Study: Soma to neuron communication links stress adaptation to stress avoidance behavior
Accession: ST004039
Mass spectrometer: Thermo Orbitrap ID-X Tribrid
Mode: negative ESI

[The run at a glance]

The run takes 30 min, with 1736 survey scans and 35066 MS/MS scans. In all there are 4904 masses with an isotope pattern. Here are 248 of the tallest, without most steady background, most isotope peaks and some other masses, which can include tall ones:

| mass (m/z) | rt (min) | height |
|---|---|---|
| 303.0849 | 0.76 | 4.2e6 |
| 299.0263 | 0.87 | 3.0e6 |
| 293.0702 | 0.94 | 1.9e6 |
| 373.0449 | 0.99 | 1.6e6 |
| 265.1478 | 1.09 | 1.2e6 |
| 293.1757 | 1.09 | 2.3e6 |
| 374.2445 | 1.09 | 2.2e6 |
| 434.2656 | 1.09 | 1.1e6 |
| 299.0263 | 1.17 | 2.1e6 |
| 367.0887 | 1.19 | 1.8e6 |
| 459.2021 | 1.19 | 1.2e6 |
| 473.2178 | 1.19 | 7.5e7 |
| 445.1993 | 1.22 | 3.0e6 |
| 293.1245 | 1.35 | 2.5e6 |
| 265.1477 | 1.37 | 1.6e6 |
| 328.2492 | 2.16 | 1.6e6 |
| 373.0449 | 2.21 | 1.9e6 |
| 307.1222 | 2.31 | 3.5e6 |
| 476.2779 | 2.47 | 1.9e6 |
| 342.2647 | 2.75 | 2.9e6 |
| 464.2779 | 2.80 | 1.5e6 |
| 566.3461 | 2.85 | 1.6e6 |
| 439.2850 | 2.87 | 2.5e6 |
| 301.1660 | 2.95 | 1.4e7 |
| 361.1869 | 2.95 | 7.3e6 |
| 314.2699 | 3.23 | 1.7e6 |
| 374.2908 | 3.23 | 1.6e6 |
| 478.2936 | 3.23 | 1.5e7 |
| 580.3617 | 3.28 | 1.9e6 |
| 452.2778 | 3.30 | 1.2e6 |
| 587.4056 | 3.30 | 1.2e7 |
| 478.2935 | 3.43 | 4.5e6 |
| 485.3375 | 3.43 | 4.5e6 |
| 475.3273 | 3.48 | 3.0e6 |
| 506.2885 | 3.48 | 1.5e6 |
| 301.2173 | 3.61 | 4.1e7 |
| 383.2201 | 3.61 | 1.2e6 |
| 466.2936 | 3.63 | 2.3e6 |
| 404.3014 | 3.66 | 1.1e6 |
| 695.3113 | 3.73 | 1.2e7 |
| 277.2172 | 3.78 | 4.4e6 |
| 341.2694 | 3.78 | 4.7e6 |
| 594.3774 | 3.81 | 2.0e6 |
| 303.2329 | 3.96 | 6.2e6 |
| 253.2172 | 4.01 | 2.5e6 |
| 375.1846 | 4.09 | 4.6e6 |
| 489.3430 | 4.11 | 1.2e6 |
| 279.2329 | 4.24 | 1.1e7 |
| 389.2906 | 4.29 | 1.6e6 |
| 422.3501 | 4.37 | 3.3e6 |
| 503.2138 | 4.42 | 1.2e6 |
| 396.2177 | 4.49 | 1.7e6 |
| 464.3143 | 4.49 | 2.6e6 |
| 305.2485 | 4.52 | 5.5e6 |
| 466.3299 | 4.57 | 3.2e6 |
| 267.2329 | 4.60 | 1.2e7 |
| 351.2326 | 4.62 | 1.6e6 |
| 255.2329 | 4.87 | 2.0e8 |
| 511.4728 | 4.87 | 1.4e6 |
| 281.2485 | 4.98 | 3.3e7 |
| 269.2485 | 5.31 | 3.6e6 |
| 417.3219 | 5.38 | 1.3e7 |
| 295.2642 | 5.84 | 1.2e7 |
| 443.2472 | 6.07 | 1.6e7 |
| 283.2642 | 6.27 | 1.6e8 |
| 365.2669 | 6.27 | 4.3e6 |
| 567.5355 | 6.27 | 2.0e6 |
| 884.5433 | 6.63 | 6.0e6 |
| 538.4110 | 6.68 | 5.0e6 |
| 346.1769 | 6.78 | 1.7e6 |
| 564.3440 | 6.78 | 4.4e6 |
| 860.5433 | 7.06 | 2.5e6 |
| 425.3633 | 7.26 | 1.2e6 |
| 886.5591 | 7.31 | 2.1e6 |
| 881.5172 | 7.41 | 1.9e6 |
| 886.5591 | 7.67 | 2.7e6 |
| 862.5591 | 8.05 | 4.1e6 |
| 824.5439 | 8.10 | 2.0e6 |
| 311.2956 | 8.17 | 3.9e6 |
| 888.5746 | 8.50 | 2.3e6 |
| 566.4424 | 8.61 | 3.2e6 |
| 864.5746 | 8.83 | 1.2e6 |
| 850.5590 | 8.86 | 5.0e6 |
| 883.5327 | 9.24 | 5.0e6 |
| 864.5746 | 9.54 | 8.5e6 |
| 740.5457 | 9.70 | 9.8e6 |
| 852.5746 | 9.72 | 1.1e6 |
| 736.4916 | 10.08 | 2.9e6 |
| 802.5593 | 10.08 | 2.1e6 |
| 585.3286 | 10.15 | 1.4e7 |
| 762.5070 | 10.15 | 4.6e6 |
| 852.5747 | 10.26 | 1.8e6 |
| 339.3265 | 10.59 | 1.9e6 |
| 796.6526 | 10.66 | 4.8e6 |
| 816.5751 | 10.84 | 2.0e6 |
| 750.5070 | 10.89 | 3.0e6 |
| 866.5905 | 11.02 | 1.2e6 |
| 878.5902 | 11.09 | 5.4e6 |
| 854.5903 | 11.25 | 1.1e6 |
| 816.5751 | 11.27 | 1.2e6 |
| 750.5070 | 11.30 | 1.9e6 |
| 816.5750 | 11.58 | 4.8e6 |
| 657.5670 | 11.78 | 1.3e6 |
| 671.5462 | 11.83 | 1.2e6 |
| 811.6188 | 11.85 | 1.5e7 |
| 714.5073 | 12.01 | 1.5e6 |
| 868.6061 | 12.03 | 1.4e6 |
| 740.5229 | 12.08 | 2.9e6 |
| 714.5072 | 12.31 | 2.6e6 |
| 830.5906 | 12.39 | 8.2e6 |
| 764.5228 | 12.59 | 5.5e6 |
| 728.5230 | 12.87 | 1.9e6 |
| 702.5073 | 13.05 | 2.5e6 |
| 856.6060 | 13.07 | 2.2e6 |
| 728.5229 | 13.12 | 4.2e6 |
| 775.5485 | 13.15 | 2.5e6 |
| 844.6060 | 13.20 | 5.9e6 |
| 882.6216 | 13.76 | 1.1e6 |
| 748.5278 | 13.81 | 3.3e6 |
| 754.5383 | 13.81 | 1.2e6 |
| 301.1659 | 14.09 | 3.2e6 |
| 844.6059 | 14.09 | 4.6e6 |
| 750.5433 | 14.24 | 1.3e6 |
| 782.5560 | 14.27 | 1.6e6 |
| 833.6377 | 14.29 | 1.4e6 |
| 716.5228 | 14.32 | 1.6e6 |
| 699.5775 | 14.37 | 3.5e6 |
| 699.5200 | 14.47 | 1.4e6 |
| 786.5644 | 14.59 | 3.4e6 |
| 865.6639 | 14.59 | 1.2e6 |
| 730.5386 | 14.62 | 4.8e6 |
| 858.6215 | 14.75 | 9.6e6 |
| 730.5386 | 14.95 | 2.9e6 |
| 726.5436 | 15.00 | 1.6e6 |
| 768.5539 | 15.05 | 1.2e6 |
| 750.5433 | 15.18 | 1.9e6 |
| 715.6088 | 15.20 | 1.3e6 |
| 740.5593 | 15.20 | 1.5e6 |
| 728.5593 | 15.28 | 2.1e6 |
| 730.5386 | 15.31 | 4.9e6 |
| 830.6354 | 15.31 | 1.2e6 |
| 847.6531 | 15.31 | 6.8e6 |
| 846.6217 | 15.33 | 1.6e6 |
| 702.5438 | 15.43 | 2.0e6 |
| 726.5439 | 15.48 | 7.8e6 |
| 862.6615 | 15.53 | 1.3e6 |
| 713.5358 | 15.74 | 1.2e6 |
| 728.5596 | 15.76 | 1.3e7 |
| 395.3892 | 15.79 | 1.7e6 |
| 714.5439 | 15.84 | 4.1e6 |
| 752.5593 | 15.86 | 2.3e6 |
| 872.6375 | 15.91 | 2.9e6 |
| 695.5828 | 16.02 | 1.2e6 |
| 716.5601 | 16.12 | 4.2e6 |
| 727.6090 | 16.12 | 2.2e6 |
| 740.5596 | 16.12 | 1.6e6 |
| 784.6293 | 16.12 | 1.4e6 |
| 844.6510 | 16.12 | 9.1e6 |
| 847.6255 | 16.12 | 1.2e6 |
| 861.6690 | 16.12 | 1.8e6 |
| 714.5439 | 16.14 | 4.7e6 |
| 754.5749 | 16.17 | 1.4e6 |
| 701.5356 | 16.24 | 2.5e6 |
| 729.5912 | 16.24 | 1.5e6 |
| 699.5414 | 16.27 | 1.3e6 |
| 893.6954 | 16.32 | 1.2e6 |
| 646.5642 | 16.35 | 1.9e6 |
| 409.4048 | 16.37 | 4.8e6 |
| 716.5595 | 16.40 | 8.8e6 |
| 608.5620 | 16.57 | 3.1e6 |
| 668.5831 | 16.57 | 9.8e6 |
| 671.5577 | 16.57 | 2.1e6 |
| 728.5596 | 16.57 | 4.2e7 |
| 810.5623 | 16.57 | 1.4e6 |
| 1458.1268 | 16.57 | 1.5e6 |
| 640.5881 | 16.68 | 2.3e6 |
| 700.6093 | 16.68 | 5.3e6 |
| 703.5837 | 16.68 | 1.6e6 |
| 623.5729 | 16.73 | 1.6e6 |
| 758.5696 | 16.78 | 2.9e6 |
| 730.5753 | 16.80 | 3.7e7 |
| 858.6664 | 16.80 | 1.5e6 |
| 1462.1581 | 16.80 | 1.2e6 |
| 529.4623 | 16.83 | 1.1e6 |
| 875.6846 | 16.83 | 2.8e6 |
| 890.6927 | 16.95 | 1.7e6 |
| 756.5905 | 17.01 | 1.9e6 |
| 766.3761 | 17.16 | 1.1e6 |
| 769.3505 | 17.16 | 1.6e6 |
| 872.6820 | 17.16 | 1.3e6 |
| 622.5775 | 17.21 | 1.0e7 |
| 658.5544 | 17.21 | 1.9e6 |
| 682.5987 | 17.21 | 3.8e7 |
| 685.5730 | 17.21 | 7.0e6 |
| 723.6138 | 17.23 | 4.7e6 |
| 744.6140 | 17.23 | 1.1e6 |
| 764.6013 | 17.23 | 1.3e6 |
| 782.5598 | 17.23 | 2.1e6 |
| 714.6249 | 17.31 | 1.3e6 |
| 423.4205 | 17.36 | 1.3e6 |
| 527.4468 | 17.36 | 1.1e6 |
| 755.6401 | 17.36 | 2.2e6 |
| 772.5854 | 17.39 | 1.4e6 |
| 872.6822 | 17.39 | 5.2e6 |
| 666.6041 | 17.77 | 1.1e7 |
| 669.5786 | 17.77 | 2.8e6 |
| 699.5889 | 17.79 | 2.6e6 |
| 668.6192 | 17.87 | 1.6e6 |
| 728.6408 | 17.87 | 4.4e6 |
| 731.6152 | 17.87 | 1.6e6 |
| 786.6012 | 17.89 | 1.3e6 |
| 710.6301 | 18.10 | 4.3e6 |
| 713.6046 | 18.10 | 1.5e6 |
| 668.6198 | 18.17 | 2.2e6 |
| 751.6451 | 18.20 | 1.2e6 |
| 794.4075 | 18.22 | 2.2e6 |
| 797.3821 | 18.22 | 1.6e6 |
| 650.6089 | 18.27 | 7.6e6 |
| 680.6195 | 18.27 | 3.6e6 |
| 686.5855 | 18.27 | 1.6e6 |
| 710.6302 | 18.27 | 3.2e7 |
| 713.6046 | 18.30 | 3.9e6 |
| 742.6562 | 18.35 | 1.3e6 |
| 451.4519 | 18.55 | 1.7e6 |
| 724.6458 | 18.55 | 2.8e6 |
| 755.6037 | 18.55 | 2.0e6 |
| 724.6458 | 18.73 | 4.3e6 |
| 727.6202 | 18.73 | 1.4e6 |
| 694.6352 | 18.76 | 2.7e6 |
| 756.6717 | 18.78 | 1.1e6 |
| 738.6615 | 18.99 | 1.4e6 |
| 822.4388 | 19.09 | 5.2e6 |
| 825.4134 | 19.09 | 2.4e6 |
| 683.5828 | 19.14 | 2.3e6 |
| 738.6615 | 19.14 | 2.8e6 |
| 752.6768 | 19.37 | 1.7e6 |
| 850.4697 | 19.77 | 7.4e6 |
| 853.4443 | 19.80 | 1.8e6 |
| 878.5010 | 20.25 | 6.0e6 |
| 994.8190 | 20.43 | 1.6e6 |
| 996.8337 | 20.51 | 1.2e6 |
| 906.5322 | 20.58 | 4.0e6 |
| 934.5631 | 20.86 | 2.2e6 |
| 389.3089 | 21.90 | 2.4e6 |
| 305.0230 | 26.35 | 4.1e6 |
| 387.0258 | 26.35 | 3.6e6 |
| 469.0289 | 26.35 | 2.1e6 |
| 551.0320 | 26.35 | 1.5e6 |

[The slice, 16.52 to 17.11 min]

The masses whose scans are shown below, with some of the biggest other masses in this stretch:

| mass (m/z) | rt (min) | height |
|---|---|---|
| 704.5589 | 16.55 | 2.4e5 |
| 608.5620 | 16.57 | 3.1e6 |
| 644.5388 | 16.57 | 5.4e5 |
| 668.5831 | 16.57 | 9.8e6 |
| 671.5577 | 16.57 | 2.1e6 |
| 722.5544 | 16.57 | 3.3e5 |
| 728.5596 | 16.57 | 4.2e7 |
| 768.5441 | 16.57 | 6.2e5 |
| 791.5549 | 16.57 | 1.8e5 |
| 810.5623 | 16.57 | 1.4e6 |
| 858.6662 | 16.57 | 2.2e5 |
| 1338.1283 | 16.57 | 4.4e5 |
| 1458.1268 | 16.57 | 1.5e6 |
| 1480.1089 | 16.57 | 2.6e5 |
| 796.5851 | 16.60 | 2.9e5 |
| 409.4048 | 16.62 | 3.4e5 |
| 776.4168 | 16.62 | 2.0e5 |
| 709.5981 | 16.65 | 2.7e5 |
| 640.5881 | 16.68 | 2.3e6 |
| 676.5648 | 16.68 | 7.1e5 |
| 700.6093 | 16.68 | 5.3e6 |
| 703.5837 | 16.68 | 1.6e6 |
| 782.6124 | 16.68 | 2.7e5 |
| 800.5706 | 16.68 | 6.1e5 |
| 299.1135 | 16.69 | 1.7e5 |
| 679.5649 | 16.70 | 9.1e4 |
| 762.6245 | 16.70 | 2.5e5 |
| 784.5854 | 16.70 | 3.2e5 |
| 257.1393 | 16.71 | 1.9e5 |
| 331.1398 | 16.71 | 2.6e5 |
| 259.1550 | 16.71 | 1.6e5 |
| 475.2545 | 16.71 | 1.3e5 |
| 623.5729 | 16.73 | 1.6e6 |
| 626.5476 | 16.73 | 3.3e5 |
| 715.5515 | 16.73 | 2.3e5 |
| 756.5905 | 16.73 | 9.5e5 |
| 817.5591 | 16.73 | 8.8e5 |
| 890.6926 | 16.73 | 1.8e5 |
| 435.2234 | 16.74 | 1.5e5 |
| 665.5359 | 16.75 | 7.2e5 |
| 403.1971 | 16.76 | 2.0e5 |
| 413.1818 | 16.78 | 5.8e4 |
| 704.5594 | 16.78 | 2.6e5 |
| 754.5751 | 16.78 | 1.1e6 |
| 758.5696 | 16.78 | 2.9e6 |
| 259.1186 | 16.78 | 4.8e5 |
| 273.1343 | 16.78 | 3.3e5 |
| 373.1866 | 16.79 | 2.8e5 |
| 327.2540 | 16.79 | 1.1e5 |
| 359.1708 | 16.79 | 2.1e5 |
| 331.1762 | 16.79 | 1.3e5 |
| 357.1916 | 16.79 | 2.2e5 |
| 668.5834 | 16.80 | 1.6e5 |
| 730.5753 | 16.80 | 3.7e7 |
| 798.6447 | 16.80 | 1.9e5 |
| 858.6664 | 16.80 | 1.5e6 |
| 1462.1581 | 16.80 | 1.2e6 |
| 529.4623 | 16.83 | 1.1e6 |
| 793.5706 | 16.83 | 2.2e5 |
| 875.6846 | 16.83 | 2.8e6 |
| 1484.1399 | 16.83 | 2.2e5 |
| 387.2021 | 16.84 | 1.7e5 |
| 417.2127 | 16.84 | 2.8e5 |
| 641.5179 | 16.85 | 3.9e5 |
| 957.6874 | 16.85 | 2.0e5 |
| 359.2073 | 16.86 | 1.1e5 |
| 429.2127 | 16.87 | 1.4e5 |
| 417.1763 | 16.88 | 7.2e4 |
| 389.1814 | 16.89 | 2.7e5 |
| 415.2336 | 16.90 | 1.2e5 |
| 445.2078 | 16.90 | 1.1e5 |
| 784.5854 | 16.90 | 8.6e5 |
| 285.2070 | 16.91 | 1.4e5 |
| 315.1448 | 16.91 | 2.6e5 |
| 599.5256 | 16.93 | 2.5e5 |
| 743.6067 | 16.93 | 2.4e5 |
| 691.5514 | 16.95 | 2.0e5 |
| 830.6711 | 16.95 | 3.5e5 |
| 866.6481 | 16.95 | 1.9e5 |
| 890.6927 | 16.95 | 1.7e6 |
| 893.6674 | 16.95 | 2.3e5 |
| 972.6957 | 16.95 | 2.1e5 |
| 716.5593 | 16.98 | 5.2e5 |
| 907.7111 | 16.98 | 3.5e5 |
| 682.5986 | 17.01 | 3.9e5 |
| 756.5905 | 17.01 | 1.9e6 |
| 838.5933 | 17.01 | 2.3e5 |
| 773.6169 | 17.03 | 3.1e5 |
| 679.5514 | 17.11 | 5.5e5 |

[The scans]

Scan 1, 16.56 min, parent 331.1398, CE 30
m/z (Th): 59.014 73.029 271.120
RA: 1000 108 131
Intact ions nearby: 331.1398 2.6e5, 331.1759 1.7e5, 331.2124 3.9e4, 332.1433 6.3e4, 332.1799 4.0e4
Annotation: Composition C15H23O8-; not identified further.
Annotated peaks:
- 59.014: C2H3O2-
- 73.029: C3H5O2-

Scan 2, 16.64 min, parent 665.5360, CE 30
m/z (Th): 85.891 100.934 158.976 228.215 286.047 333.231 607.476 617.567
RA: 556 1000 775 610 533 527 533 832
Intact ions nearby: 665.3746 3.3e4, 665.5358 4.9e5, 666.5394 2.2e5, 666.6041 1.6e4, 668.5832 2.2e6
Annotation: Likely inorganic or metal-containing ion. A better scan would help confirm this.

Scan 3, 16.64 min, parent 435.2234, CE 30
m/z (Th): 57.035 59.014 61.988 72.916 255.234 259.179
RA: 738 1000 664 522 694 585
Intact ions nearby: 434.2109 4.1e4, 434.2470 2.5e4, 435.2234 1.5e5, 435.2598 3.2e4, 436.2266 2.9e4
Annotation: Composition C20H35O10-; not identified further. A better scan would help confirm this.
Annotated peaks:
- 57.035: C3H5O-
- 59.014: C2H3O2-
- 255.234: C16H31O2-

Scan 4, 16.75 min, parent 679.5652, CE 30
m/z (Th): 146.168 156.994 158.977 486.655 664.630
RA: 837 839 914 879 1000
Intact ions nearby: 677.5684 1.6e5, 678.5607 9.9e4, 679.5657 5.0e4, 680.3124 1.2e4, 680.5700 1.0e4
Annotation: Likely inorganic or metal-containing ion.

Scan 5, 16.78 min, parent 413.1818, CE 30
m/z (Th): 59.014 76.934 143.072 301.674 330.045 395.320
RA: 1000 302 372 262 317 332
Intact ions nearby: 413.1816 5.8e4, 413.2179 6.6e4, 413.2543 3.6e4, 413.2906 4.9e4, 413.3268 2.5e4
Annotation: Best ion formula, uncertain: C20H29O9-. This ion alone may not settle the call. The spectrum may be mixed.
Annotated peaks:
- 59.014: C2H3O2-
- 143.072: C7H11O3-

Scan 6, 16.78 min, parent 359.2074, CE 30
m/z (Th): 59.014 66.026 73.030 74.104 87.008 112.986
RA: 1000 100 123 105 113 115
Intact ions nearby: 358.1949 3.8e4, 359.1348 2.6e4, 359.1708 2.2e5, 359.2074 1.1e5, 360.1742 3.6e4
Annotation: Composition C18H31O7-; not identified further.
Annotated peaks:
- 59.014: C2H3O2-
- 73.030: C3H5O2-
- 87.008: C3H3O3-

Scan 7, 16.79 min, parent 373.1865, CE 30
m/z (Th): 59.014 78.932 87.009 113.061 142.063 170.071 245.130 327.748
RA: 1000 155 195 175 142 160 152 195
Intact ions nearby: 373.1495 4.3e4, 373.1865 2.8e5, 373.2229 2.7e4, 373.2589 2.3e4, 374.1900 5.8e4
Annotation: Composition C18H29O8-; not identified further.
Annotated peaks:
- 59.014: C2H3O2-
- 87.009: C3H3O3-
- 113.061: C6H9O2-

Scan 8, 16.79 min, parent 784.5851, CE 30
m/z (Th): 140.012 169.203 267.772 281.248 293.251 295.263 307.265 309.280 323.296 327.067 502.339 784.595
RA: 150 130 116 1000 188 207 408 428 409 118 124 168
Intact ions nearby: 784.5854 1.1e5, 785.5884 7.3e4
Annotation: Lipid: PE 39:2 (C44H84NO8P, [M-H]-). Sum composition; the individual chains are not resolved.
Annotated peaks:
- 140.012: C2H7NO4P-
- 281.248: C18H33O2-
- 295.263: C19H35O2-
- 307.265: C20H35O2-
- 309.280: C20H37O2-
- 323.296: C21H39O2-
- 784.595: precursor

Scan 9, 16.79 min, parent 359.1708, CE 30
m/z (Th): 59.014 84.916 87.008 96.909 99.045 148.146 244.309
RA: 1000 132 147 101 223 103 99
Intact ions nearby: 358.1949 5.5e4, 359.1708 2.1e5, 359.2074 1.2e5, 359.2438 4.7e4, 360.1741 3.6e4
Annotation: Composition C17H27O8-; not identified further.
Annotated peaks:
- 59.014: C2H3O2-
- 87.008: C3H3O3-
- 99.045: C5H7O2-

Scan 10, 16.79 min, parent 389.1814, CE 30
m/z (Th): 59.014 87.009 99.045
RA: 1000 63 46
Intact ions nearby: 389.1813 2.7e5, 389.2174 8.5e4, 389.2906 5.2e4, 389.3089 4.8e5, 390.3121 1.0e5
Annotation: Composition C18H29O9-; not identified further.
Annotated peaks:
- 59.014: C2H3O2-
- 87.009: C3H3O3-
- 99.045: C5H7O2-

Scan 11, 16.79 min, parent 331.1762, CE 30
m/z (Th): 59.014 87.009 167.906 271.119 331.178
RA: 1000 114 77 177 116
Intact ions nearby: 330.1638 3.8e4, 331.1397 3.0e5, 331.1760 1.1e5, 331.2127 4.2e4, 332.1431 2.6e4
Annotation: Composition C16H27O7-; not identified further.
Annotated peaks:
- 59.014: C2H3O2-
- 87.009: C3H3O3-
- 271.119: C13H19O6- loss of C3H8O
- 331.178: precursor

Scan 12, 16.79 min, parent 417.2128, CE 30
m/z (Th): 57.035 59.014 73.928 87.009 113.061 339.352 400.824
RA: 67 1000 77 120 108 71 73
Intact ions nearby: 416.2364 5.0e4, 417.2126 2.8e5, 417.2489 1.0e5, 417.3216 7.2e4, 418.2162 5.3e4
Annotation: Composition C20H33O9-; not identified further.
Annotated peaks:
- 57.035: C3H5O-
- 59.014: C2H3O2-
- 87.009: C3H3O3-
- 113.061: C6H9O2-

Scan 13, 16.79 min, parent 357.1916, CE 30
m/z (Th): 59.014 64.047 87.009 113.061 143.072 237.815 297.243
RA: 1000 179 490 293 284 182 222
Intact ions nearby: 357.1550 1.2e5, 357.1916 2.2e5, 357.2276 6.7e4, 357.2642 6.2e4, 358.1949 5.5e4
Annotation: Composition C18H29O7-; not identified further.
Annotated peaks:
- 59.014: C2H3O2-
- 87.009: C3H3O3-
- 113.061: C6H9O2-
- 143.072: C7H11O3-

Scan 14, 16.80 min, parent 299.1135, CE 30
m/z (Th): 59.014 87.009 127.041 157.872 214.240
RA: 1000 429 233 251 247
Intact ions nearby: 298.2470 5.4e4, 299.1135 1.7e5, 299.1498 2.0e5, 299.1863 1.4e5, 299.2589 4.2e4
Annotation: Composition C14H19O7-; not identified further.
Annotated peaks:
- 59.014: C2H3O2-
- 87.009: C3H3O3-
- 127.041: C6H7O3-

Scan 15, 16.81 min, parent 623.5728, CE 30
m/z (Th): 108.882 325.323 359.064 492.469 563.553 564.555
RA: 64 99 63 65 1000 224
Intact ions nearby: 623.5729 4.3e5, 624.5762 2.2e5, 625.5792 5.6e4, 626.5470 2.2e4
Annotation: Ion C38H75N2O4-, likely [M+CH3COO]- of C36H72N2O2; structure open.
Chance of each structure for C36H72N2O2 [M+CH3COO]-:
- N-[2-(hexadecanoylamino)ethyl]octadecanamide, CCCCCCCCCCCCCCCCCC(=O)NCCNC(=O)CCCCCCCCCCCCCCC: 12%
- not listed: 88%
Annotated peaks:
- 563.553: C36H71N2O2- loss of C2H4O2

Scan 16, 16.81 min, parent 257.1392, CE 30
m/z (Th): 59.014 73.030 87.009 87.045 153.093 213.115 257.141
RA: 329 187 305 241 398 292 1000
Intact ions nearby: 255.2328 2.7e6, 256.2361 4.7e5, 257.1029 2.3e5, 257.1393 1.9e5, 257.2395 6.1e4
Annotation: Composition C13H21O5-; not identified further.
Annotated peaks:
- 59.014: C2H3O2-
- 73.030: C3H5O2-
- 87.009: C3H3O3-
- 87.045: C4H7O2-
- 153.093: C9H13O2-
- 257.141: precursor

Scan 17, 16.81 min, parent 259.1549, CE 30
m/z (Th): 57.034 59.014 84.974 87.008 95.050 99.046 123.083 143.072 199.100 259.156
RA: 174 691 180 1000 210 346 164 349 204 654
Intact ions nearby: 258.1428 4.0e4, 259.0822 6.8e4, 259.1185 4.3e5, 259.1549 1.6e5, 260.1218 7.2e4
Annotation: Composition C13H23O5-; not identified further.
Annotated peaks:
- 57.034: C3H5O-
- 59.014: C2H3O2-
- 87.008: C3H3O3-
- 95.050: C6H7O-
- 99.046: C5H7O2-
- 143.072: C7H11O3-
- 259.156: precursor

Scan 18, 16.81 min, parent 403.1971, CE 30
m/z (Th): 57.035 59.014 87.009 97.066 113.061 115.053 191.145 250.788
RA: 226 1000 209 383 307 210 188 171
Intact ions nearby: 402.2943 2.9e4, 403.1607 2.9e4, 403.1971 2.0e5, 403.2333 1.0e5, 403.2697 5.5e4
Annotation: Composition C19H31O9-; not identified further.
Annotated peaks:
- 57.035: C3H5O-
- 59.014: C2H3O2-
- 87.009: C3H3O3-
- 97.066: C6H9O-
- 113.061: C6H9O2-
- 191.145: C13H19O-

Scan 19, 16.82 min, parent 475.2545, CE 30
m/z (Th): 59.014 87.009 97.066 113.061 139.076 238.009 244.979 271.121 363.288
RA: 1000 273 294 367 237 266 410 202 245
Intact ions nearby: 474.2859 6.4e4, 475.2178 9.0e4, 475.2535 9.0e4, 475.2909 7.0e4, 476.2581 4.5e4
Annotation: Composition C23H39O10-; not identified further.
Annotated peaks:
- 59.014: C2H3O2-
- 87.009: C3H3O3-
- 97.066: C6H9O-
- 113.061: C6H9O2-
- 139.076: C8H11O2-

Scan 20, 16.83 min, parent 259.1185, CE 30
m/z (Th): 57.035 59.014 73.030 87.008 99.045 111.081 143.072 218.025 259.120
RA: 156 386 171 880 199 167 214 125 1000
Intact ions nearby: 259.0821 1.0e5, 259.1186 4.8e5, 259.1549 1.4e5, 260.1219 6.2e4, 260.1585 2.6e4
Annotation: Composition C12H19O6-; not identified further.
Annotated peaks:
- 57.035: C3H5O-
- 59.014: C2H3O2-
- 73.030: C3H5O2-
- 87.008: C3H3O3-
- 99.045: C5H7O2-
- 111.081: C7H11O-
- 143.072: C7H11O3-
- 259.120: precursor

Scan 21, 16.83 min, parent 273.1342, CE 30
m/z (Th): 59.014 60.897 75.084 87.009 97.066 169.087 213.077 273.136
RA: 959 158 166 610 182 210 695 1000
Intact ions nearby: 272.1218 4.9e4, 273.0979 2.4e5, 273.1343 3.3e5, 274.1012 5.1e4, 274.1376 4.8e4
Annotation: Composition C13H21O6-; not identified further.
Annotated peaks:
- 59.014: C2H3O2-
- 87.009: C3H3O3-
- 97.066: C6H9O-
- 169.087: C9H13O3-
- 213.077: C10H13O5- loss of C3H8O
- 273.136: precursor

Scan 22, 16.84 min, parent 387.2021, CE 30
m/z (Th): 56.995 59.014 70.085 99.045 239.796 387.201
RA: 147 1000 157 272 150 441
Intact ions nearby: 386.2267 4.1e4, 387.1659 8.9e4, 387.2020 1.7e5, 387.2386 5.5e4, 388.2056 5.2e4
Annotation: Composition C19H31O8-; not identified further.
Annotated peaks:
- 59.014: C2H3O2-
- 99.045: C5H7O2-
- 387.201: precursor

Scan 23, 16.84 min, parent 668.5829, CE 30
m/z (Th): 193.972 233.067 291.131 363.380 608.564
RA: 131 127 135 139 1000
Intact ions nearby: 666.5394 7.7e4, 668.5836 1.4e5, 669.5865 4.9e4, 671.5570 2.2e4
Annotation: Composition C40H78NO6-; not identified further.
Annotated peaks:
- 608.564: C38H74NO4- loss of C2H4O2

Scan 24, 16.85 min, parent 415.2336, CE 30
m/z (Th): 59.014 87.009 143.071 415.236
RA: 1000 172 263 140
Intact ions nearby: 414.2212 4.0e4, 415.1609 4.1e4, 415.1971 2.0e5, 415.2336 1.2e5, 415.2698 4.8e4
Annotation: Composition C21H35O8-; not identified further.
Annotated peaks:
- 59.014: C2H3O2-
- 87.009: C3H3O3-
- 143.071: C7H11O3-
- 415.236: precursor

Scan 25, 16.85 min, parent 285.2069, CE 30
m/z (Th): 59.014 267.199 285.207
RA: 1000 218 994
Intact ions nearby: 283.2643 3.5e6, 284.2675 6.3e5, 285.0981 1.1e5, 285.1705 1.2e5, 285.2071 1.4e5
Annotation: Composition C16H29O4-; not identified further.
Annotated peaks:
- 59.014: C2H3O2-
- 285.207: precursor

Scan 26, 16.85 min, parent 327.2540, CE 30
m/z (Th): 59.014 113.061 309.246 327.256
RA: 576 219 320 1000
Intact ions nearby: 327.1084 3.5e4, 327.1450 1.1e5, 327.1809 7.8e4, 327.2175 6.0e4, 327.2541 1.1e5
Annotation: Composition C19H35O4-; not identified further.
Annotated peaks:
- 59.014: C2H3O2-
- 113.061: C6H9O2-
- 327.256: precursor

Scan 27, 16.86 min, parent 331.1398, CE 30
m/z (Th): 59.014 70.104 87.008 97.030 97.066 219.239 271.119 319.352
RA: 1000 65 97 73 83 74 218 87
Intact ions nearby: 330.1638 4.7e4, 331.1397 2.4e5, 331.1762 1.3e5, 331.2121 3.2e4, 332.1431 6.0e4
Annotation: Composition C15H23O8-; not identified further.
Annotated peaks:
- 59.014: C2H3O2-
- 87.008: C3H3O3-
- 97.030: C5H5O2-
- 97.066: C6H9O-
- 271.119: C13H19O6- loss of C2H4O2

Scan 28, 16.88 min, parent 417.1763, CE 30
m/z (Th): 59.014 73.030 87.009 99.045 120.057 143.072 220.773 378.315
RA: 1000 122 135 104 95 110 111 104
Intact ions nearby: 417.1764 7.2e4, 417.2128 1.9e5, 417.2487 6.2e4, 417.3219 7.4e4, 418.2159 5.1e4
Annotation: Composition C19H29O10-; not identified further.
Annotated peaks:
- 59.014: C2H3O2-
- 73.030: C3H5O2-
- 87.009: C3H3O3-
- 99.045: C5H7O2-
- 143.072: C7H11O3-

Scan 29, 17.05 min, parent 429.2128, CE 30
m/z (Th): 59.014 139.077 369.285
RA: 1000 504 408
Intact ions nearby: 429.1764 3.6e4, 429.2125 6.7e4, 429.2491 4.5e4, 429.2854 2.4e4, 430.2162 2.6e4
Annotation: Best ion formula, uncertain: C21H33O9-. A better scan would help confirm this. The spectrum may be mixed.
Annotated peaks:
- 59.014: C2H3O2-

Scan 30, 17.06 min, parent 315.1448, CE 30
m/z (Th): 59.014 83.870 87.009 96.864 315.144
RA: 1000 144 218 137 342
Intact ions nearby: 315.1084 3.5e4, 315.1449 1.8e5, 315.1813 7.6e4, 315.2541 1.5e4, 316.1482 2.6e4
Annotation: Best ion formula, uncertain: C15H23O7-. A better scan would help confirm this.
Annotated peaks:
- 59.014: C2H3O2-
- 87.009: C3H3O3-
- 315.144: precursor

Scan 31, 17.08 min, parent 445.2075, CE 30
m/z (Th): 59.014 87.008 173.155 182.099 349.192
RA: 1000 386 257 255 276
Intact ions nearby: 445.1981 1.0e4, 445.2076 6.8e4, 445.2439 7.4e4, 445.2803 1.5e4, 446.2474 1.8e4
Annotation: Best ion formula, uncertain: C21H33O10-. The spectrum may be mixed.
Annotated peaks:
- 59.014: C2H3O2-
- 87.008: C3H3O3-
- 173.155: C10H21O2-

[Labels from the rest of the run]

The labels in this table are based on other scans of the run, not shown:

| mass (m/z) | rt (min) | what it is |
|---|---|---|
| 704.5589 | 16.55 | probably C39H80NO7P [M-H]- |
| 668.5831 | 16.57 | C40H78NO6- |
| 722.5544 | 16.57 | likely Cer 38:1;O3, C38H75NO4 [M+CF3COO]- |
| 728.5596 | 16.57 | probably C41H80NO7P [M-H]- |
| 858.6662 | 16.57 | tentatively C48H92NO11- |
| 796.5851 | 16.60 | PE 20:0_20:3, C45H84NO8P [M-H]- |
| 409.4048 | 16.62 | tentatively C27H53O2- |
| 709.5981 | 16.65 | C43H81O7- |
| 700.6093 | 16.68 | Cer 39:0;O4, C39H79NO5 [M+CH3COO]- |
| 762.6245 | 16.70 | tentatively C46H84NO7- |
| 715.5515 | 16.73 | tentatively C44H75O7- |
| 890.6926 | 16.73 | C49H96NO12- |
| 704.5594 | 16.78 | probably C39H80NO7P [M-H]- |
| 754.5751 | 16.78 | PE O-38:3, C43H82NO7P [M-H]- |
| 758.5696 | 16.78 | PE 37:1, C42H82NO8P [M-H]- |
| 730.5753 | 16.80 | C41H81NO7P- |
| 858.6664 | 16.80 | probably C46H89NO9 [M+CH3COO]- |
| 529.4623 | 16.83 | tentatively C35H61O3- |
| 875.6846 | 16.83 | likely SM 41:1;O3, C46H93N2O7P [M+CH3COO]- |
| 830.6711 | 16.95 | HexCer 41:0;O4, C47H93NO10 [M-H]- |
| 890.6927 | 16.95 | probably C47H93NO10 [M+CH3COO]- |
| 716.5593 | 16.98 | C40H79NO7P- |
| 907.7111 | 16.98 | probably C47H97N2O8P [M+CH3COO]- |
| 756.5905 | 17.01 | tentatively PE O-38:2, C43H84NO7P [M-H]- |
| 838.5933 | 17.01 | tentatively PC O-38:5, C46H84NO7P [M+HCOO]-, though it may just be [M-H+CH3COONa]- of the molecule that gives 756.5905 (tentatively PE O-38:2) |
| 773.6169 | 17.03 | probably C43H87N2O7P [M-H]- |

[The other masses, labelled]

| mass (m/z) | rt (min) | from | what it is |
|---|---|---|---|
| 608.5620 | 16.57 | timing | probably [M-H]- of the molecule that gives 722.5544 (likely Cer 38:1;O3) |
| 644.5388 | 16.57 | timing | probably [M+Cl]- of the molecule that gives 722.5544 (likely Cer 38:1;O3) |
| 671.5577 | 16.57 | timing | probably [M+NO3]- of the molecule that gives 722.5544 (likely Cer 38:1;O3) |
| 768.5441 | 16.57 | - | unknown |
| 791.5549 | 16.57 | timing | probably [M+NO3]- of the molecule that gives 728.5596 (C41H80NO7P) |
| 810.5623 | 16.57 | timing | probably [M-H+CH3COONa]- of the molecule that gives 728.5596 (C41H80NO7P) |
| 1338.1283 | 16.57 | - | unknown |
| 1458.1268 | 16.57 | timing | probably [2M-H]- of the molecule that gives 728.5596 (C41H80NO7P) |
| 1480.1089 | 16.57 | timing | probably [2M+Na-2H]- of the molecule that gives 728.5596 (C41H80NO7P) |
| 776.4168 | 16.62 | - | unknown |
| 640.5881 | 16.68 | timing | probably [M-H]- of the molecule that gives 700.6093 (Cer 39:0;O4) |
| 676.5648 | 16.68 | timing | probably [M+Cl]- of the molecule that gives 700.6093 (Cer 39:0;O4) |
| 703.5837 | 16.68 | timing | probably [M+NO3]- of the molecule that gives 700.6093 (Cer 39:0;O4) |
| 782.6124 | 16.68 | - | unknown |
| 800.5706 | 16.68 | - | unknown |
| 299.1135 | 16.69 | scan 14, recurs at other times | C14H19O7- (perhaps background, or a peak's tail) |
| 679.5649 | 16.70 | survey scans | probably an isotope peak of 676.5648 |
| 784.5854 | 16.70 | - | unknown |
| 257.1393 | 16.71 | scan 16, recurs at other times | C13H21O5- (perhaps background, or a peak's tail) |
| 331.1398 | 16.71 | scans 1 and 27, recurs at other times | C15H23O8- (perhaps background, or a peak's tail) |
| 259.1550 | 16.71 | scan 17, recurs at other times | C13H23O5- (perhaps background, or a peak's tail) |
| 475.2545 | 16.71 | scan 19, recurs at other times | C23H39O10- (perhaps background, or a peak's tail) |
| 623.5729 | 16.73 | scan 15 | probably C36H72N2O2 [M+CH3COO]- |
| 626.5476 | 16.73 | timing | probably [M+NO3]- of the molecule that gives 623.5729 (C36H72N2O2) |
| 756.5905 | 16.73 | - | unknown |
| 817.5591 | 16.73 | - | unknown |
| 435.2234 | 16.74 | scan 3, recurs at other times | probably C20H35O10- (perhaps background, or a peak's tail) |
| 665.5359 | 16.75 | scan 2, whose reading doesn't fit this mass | unknown |
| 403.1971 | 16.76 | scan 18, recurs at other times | C19H31O9- (perhaps background, or a peak's tail) |
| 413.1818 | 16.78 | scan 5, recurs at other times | tentatively C20H29O9- (the spectrum may be mixed) (perhaps background, or a peak's tail) |
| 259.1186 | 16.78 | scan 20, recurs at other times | C12H19O6- (perhaps background, or a peak's tail) |
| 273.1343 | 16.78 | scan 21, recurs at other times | C13H21O6- (perhaps background, or a peak's tail) |
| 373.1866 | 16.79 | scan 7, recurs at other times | C18H29O8- (perhaps background, or a peak's tail) |
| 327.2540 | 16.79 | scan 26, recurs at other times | C19H35O4- (perhaps background, or a peak's tail) |
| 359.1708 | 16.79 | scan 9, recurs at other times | C17H27O8- (perhaps background, or a peak's tail) |
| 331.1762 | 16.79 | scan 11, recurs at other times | C16H27O7- (perhaps background, or a peak's tail) |
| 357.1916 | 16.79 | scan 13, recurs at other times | C18H29O7- (perhaps background, or a peak's tail) |
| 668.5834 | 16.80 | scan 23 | C40H78NO6- |
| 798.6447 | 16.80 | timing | probably [M-H]- of the molecule that gives 858.6664 (C46H89NO9) |
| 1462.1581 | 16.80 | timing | probably [2M-H]- of the molecule that gives 730.5753 (C41H82NO7P) |
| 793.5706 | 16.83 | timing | probably [M+NO3]- of the molecule that gives 730.5753 (C41H82NO7P) |
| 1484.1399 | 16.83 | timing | probably [2M+Na-2H]- of the molecule that gives 730.5753 (C41H82NO7P) |
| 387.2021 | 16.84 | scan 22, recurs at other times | C19H31O8- (perhaps background, or a peak's tail) |
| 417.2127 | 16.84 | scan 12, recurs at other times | C20H33O9- (perhaps background, or a peak's tail) |
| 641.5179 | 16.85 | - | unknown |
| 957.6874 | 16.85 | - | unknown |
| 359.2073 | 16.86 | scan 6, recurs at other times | C18H31O7- (perhaps background, or a peak's tail) |
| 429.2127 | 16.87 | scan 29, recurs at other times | tentatively C21H33O9- (the spectrum may be mixed) (perhaps background, or a peak's tail) |
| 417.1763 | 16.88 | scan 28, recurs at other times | C19H29O10- (perhaps background, or a peak's tail) |
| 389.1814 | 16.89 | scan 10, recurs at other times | C18H29O9- (perhaps background, or a peak's tail) |
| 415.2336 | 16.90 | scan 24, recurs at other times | C21H35O8- (perhaps background, or a peak's tail) |
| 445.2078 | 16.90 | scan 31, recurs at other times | tentatively C21H33O10- (the spectrum may be mixed) (perhaps background, or a peak's tail) |
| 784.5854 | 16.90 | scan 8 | PE 39:2, C44H84NO8P [M-H]- |
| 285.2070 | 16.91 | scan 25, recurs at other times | C16H29O4- (perhaps background, or a peak's tail) |
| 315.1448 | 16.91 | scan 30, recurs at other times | tentatively C15H23O7- (perhaps background, or a peak's tail) |
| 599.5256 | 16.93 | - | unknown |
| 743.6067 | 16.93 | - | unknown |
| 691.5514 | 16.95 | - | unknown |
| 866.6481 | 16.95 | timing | probably [M+Cl]- of the molecule that gives 830.6711 (HexCer 41:0;O4) |
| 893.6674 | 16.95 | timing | probably [M+NO3]- of the molecule that gives 830.6711 (HexCer 41:0;O4) |
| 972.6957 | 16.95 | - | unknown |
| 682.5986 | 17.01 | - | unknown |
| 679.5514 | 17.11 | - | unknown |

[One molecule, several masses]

- At 16.57 min, 4 masses probably come from one molecule, likely Cer 38:1;O3 (C38H75NO4): 722.5544 [M+CF3COO]-, 608.5620 [M-H]-, 644.5388 [M+Cl]- and 671.5577 [M+NO3]-.
- At 16.57 min, 5 masses probably come from one molecule, C41H80NO7P: 728.5596 [M-H]-, 791.5549 [M+NO3]-, 810.5623 [M-H+CH3COONa]-, 1458.1268 [2M-H]- and 1480.1089 [2M+Na-2H]-.
- At 16.68 min, 4 masses probably come from one molecule, Cer 39:0;O4 (C39H79NO5): 700.6093 [M+CH3COO]-, 640.5881 [M-H]-, 676.5648 [M+Cl]- and 703.5837 [M+NO3]-.
- At 16.73 min, 2 masses probably come from one molecule, C36H72N2O2: 623.5729 [M+CH3COO]- and 626.5476 [M+NO3]-.
- At 16.80 min, 2 masses probably come from one molecule, C46H89NO9: 858.6664 [M+CH3COO]- and 798.6447 [M-H]-.
- At 16.80 min, 4 masses probably come from one molecule, C41H82NO7P: 730.5753 [M-H]-, 793.5706 [M+NO3]-, 1462.1581 [2M-H]- and 1484.1399 [2M+Na-2H]-.
- At 16.95 min, 3 masses probably come from one molecule, HexCer 41:0;O4 (C47H93NO10): 830.6711 [M-H]-, 866.6481 [M+Cl]- and 893.6674 [M+NO3]-.